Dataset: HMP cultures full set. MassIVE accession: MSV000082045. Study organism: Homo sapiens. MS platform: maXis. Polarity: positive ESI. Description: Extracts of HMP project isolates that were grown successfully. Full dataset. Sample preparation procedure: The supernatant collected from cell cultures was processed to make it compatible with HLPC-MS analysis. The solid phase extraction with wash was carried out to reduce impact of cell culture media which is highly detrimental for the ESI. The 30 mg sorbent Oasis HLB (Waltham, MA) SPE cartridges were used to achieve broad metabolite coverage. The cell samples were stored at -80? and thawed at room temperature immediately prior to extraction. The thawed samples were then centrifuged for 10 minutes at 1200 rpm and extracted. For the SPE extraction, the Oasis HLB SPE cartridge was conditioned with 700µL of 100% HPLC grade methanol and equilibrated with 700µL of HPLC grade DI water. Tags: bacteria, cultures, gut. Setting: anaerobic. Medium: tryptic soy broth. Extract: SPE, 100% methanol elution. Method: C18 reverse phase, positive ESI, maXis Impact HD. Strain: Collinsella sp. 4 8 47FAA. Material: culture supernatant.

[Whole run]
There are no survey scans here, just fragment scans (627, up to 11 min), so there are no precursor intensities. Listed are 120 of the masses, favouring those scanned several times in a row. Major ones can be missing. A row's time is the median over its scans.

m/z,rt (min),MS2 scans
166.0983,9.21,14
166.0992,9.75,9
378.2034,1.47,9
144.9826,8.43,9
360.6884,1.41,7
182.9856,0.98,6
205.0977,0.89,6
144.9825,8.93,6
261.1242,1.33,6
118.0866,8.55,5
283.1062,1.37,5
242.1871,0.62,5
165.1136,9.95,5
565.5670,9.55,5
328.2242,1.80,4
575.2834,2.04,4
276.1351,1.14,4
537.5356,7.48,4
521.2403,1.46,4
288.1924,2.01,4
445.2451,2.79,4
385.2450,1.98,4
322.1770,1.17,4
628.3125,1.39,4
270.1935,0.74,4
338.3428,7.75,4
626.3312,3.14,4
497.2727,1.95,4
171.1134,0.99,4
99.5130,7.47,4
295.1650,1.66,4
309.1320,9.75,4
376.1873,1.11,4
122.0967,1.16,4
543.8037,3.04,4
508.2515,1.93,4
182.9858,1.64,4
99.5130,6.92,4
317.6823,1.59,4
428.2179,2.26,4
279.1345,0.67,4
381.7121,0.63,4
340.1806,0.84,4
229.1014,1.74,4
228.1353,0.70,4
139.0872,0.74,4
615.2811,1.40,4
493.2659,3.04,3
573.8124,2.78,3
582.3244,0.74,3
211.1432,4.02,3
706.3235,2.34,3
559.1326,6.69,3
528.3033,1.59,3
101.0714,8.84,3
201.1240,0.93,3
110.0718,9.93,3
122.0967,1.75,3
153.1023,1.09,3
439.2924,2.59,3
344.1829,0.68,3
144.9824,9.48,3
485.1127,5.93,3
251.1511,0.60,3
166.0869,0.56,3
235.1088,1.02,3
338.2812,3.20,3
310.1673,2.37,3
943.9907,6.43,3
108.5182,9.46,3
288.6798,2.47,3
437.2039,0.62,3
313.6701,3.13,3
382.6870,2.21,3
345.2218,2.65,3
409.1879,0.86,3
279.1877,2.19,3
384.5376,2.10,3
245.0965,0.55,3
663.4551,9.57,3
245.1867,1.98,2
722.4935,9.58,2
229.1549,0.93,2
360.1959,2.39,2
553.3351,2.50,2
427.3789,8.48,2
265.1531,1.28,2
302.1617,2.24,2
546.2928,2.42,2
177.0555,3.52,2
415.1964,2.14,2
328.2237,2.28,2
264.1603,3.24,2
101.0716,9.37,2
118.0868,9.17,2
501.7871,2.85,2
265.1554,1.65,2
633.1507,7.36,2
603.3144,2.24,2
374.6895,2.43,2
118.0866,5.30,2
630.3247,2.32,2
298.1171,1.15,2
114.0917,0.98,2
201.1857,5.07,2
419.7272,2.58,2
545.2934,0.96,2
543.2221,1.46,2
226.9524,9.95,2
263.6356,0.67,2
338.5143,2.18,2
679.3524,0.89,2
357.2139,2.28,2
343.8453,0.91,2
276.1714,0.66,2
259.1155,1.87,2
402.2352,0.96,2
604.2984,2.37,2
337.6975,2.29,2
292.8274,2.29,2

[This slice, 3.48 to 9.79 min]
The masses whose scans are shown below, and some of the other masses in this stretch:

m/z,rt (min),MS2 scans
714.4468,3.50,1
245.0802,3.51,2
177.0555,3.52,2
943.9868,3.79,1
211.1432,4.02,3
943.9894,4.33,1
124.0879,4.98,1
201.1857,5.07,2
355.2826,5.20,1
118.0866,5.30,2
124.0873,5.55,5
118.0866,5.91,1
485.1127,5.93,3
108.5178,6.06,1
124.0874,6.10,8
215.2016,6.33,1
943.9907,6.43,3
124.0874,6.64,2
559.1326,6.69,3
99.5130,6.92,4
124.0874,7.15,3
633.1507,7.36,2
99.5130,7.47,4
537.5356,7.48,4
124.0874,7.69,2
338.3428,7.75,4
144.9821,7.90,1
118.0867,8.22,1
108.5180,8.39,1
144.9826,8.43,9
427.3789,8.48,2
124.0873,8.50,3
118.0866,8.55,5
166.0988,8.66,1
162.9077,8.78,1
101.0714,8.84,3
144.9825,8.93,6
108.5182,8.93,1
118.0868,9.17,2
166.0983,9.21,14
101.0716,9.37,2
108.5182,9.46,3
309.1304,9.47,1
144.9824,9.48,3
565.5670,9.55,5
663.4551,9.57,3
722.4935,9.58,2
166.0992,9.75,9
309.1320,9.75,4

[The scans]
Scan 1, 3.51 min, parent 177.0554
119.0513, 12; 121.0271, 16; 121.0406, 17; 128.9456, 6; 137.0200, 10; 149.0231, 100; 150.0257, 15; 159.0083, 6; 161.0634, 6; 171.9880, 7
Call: [M+H-H2O]+ of C10H10O4; best candidate, uncertain: Monoethyl phthalate, CCOC(=O)c1ccccc1C(=O)O. A better scan would help confirm this. Confidence 0.70.
Chance of each structure for C10H10O4 [M+H-H2O]+:
Monoethyl phthalate, CCOC(=O)c1ccccc1C(=O)O: 70%
none of these: 30%

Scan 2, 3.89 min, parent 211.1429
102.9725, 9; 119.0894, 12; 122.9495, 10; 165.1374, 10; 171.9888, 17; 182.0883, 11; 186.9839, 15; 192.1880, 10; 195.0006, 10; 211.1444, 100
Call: Composition C11H19N2O2+; not identified further. A better scan would help confirm this.

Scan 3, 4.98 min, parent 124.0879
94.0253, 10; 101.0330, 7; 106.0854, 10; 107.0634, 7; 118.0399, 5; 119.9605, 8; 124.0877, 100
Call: Tentative composition C6H10N3+. A better scan would help confirm this.

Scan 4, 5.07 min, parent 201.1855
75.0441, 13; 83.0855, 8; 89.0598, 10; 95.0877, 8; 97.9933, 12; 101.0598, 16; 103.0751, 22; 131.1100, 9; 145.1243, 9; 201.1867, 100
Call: Tentative formulas, best first: C12H25O2+ 0.72. Top candidate: [M+H]+ of C12H24O2. Under C12H25O2+: assigned ions: 103.0751 C5H11O2+, 101.0598 C5H9O2+.

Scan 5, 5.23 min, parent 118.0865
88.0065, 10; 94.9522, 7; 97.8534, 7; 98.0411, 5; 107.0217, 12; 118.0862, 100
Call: Composition C5H12NO2+; not identified further.

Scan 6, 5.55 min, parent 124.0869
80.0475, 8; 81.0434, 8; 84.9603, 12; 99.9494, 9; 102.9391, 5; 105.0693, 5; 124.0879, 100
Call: Likely formula C6H9N3 ([M+H]+, ion C6H10N3+).

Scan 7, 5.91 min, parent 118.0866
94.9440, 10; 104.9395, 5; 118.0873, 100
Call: Tentative composition C5H12NO2+. A better scan would help confirm this.

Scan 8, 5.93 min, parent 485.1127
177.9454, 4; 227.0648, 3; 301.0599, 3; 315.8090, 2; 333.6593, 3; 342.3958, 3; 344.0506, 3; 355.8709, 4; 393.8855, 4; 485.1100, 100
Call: Tentative composition C23H21F3N2NaO3S+. Another ion of the same compound would help confirm this.

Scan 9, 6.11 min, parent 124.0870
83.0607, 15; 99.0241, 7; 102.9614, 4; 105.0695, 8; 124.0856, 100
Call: Composition C6H10N3+; not identified further.

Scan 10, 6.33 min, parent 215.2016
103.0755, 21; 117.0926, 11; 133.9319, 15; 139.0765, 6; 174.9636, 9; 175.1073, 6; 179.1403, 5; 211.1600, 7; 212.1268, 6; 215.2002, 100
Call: Composition C13H27O2+; not identified further. A better scan would help confirm this.

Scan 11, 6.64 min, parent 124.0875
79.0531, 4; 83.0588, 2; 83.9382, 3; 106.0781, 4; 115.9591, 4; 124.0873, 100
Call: Tentative composition C6H10N3+.

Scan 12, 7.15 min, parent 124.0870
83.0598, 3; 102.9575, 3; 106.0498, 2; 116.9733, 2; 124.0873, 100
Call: Tentative composition C6H10N3+.

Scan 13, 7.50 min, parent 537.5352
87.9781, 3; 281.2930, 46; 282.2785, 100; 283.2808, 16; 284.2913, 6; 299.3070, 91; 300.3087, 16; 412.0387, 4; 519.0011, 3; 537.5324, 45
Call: [M+H]+ of C34H68N2O2; a weak lead is N-[2-(hexadecanoylamino)ethyl]hexadecanamide, CCCCCCCCCCCCCCCC(=O)NCCNC(=O)CCCCCCCCCCCCCCC or something close to it. Confidence 0.63. Class: Fatty Acyls. A better scan would help confirm this.

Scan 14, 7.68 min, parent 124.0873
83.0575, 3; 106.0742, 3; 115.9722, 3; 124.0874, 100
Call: Tentative composition C6H10N3+.

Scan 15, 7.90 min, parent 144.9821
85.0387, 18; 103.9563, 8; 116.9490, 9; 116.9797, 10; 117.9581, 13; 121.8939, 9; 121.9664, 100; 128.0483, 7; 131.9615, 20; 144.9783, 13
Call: Tentative composition C5H2N2NaS+. A better scan would help confirm this. Some main peaks are unassigned, so the spectrum may be mixed.

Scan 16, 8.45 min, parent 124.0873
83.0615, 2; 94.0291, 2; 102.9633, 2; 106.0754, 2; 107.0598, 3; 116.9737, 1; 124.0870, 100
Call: Composition C6H10N3+; not identified further.

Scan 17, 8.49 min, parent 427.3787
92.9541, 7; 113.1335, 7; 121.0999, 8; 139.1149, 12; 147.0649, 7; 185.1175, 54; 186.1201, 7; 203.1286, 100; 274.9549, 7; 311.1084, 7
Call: Assigned ions: 203.1286 C10H19O4+, 185.1175 C10H17O3+, 147.0649 C6H11O4+, 121.0999 C9H13+. Likely formula C26H50O4 ([M+H]+, ion C26H51O4+). Confidence 0.75. Class: Fatty Acyls.
Chance of each structure for C26H50O4 [M+H]+:
Dioctyl sebacate, CCCCCCCCOC(=O)CCCCCCCCC(=O)OCCCCCCCC: 7%
bis (2ethylhexyl) sebacate, CCCCC(CC)COC(=O)CCCCCCCCC(=O)OCC(CC)CCCC: 4%
none of these: 89%

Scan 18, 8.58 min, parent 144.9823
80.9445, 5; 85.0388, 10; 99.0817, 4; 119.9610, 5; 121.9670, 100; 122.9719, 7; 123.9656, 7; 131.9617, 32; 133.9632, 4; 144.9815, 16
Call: Likely inorganic or metal-containing ion. Confidence 0.80.

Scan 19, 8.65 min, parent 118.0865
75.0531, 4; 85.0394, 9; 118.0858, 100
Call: Tentative composition C5H12NO2+. A better scan would help confirm this.

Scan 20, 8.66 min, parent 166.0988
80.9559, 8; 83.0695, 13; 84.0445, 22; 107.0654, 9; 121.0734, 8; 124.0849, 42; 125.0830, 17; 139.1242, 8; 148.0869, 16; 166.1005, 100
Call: Losses from the precursor: H2O to 148.0869. Small ions: 84.0445 C4H6NO+. Possible markers: 84.0445 (glutamate or glutamine fragment).

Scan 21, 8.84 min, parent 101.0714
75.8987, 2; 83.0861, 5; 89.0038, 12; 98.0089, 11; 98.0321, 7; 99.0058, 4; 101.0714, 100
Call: Tentative composition C4H9N2O+. A better scan would help confirm this.

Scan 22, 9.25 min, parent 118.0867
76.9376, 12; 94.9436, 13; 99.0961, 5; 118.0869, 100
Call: Tentative composition C5H12NO2+.

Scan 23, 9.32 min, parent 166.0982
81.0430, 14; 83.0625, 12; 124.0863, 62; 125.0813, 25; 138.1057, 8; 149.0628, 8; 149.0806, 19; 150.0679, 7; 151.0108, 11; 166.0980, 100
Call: Tentative composition C8H12N3O+. A better scan would help confirm this.

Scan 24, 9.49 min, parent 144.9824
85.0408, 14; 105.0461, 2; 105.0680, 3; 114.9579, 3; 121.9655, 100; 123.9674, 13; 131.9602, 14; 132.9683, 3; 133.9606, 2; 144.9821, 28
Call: Likely inorganic or metal-containing ion. Confidence 0.80.

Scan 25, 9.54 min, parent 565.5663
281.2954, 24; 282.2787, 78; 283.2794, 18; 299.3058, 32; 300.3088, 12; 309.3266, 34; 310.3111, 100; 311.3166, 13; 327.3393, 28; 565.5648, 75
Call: Assigned product ions: 310.3111 C20H40NO+, 309.3266 C20H41N2+, 299.3058 C18H39N2O+, 282.2787 C18H36NO+, 281.2954 C18H37N2+. [M+H]+ of C36H72N2O2; probably N-[2-(hexadecanoylamino)ethyl]octadecanamide, CCCCCCCCCCCCCCCCCC(=O)NCCNC(=O)CCCCCCCCCCCCCCC or a near isomer. Confidence 0.73. Class: Fatty Acyls.

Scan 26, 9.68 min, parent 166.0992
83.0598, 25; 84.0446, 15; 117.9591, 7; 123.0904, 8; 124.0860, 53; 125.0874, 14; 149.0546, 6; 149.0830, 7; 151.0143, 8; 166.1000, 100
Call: Small ions: 84.0446 C4H6NO+. Possible markers: 84.0446 (glutamate or glutamine fragment).

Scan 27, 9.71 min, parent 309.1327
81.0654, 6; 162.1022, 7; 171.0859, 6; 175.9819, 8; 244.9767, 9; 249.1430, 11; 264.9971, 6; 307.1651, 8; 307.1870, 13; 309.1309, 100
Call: Tentative composition C16H21O6+. This spectrum alone may not be enough to confirm it.

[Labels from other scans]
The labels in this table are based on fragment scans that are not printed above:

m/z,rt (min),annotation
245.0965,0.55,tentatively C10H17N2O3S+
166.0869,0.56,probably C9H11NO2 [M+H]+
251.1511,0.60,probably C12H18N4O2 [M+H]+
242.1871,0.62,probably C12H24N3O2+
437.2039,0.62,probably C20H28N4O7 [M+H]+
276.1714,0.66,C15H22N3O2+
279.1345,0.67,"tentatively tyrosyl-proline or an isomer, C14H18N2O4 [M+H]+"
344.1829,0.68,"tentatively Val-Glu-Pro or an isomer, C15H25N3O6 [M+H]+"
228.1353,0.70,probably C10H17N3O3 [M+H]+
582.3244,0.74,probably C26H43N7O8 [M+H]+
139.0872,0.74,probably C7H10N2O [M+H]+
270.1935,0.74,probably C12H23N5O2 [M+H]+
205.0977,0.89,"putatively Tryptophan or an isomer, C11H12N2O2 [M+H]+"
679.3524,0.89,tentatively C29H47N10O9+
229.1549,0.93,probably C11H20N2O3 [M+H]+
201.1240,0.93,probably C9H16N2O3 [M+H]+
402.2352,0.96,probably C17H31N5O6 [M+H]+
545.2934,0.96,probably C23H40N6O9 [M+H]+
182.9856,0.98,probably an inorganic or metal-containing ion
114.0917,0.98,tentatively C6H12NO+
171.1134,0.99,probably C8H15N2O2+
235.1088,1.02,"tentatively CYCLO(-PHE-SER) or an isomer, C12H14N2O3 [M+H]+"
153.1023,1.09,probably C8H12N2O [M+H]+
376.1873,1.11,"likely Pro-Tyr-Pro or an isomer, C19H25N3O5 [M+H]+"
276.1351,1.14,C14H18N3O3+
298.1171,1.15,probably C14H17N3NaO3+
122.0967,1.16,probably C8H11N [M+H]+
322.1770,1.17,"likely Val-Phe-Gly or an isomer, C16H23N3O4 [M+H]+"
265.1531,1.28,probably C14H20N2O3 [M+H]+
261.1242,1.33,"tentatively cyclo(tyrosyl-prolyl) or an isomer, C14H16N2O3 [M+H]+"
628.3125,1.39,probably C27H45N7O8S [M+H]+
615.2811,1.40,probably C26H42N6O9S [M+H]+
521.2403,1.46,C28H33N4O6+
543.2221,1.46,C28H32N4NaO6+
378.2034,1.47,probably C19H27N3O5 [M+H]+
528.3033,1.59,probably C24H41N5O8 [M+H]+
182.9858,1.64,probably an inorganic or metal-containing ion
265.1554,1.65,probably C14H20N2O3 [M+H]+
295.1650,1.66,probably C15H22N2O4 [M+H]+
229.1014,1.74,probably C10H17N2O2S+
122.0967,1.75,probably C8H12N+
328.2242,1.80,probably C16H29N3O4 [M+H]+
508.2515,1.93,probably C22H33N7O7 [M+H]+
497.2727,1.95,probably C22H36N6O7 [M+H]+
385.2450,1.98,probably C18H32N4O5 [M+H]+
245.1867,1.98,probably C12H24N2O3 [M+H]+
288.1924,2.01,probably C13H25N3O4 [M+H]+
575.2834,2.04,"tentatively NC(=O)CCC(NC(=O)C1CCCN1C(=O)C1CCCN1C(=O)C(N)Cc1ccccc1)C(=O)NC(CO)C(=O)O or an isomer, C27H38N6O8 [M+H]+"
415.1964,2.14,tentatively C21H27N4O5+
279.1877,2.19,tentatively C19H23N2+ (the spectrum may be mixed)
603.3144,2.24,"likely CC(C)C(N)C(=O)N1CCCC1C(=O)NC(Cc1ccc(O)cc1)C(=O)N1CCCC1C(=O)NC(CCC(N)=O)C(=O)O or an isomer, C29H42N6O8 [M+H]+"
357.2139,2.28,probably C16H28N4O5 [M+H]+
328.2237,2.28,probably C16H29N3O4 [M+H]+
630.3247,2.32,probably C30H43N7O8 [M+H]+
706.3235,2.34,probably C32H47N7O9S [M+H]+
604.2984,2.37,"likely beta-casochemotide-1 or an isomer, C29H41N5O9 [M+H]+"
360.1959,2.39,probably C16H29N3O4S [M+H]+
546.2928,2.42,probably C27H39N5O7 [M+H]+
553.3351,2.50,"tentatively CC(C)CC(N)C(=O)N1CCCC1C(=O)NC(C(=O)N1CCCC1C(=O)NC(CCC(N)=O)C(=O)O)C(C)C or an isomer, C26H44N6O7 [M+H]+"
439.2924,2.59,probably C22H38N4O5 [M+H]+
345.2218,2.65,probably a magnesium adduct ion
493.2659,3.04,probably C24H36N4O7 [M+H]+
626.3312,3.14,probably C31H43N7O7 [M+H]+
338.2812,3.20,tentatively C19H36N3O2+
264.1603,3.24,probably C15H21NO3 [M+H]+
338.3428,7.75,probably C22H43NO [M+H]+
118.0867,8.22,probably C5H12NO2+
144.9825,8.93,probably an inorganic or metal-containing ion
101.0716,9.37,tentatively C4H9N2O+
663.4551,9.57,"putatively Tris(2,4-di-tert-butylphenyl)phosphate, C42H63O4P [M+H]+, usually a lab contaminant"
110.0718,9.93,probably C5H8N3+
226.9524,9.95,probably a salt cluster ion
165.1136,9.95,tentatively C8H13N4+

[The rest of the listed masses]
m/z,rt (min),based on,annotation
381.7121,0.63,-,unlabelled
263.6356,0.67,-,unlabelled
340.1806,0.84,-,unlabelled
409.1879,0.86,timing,probably [2M+H]+ of the molecule that gives 205.0977 (putatively Tryptophan or an isomer)
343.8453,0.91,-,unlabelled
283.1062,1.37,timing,probably [M+Na]+ of the molecule that gives 261.1242 (tentatively cyclo(tyrosyl-prolyl) or an isomer)
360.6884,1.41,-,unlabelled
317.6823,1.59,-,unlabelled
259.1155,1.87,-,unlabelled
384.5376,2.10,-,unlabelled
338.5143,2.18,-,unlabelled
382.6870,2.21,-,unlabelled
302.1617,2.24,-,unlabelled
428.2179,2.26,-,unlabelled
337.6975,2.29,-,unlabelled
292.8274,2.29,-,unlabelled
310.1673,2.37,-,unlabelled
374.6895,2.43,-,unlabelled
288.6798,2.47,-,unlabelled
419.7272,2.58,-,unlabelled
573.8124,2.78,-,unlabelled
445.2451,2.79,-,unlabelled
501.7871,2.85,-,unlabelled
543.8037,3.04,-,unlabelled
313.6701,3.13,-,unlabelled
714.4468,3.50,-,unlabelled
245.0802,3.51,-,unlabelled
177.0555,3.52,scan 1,"tentatively Monoethyl phthalate, C10H10O4 [M+H-H2O]+, usually a lab contaminant"
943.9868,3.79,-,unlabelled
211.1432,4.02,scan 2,probably C11H19N2O2+
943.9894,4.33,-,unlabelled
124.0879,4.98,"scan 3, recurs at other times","tentatively C6H10N3+ (perhaps background, or a peak's tail)"
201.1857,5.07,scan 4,unlabelled
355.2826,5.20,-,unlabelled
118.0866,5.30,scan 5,probably C5H12NO2+
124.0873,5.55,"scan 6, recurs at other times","probably C6H9N3 [M+H]+ (perhaps background, or a peak's tail)"
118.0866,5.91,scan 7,tentatively C5H12NO2+
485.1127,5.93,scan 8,tentatively C23H21F3N2NaO3S+
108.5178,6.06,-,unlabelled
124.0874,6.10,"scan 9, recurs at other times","probably C6H10N3+ (perhaps background, or a peak's tail)"
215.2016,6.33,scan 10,probably C13H27O2+
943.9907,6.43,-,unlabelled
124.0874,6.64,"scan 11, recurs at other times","tentatively C6H10N3+ (perhaps background, or a peak's tail)"
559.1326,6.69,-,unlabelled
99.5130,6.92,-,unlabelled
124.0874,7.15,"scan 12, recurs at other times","tentatively C6H10N3+ (perhaps background, or a peak's tail)"
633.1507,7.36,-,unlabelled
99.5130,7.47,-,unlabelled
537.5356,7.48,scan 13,"tentatively N-[2-(hexadecanoylamino)ethyl]hexadecanamide or an isomer, C34H68N2O2 [M+H]+, usually a lab contaminant"
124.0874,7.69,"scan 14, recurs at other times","tentatively C6H10N3+ (perhaps background, or a peak's tail)"
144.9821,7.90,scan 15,tentatively C5H2N2NaS+ (the spectrum may be mixed)
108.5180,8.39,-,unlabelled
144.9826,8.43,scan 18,probably an inorganic or metal-containing ion
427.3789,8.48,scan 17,probably C26H50O4 [M+H]+
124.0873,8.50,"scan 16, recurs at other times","probably C6H10N3+ (perhaps background, or a peak's tail)"
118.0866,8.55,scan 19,tentatively C5H12NO2+
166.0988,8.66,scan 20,unlabelled
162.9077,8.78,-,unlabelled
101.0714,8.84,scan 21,tentatively C4H9N2O+
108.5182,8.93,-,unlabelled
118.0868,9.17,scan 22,tentatively C5H12NO2+
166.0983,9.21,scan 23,tentatively C8H12N3O+
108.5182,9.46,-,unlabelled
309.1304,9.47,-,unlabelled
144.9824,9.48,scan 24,probably an inorganic or metal-containing ion
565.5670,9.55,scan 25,"likely N-[2-(hexadecanoylamino)ethyl]octadecanamide or an isomer, C36H72N2O2 [M+H]+, usually a lab contaminant"
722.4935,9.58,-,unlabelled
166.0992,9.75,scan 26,unlabelled
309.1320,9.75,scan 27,tentatively C16H21O6+

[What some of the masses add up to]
- At 0.89 min, 2 masses probably come from one molecule, putatively Tryptophan or an isomer (C11H12N2O2): 205.0977 [M+H]+ and 409.1879 [2M+H]+.
- At 1.33 min, 2 masses probably come from one molecule, tentatively cyclo(tyrosyl-prolyl) or an isomer (C14H16N2O3): 261.1242 [M+H]+ and 283.1062 [M+Na]+.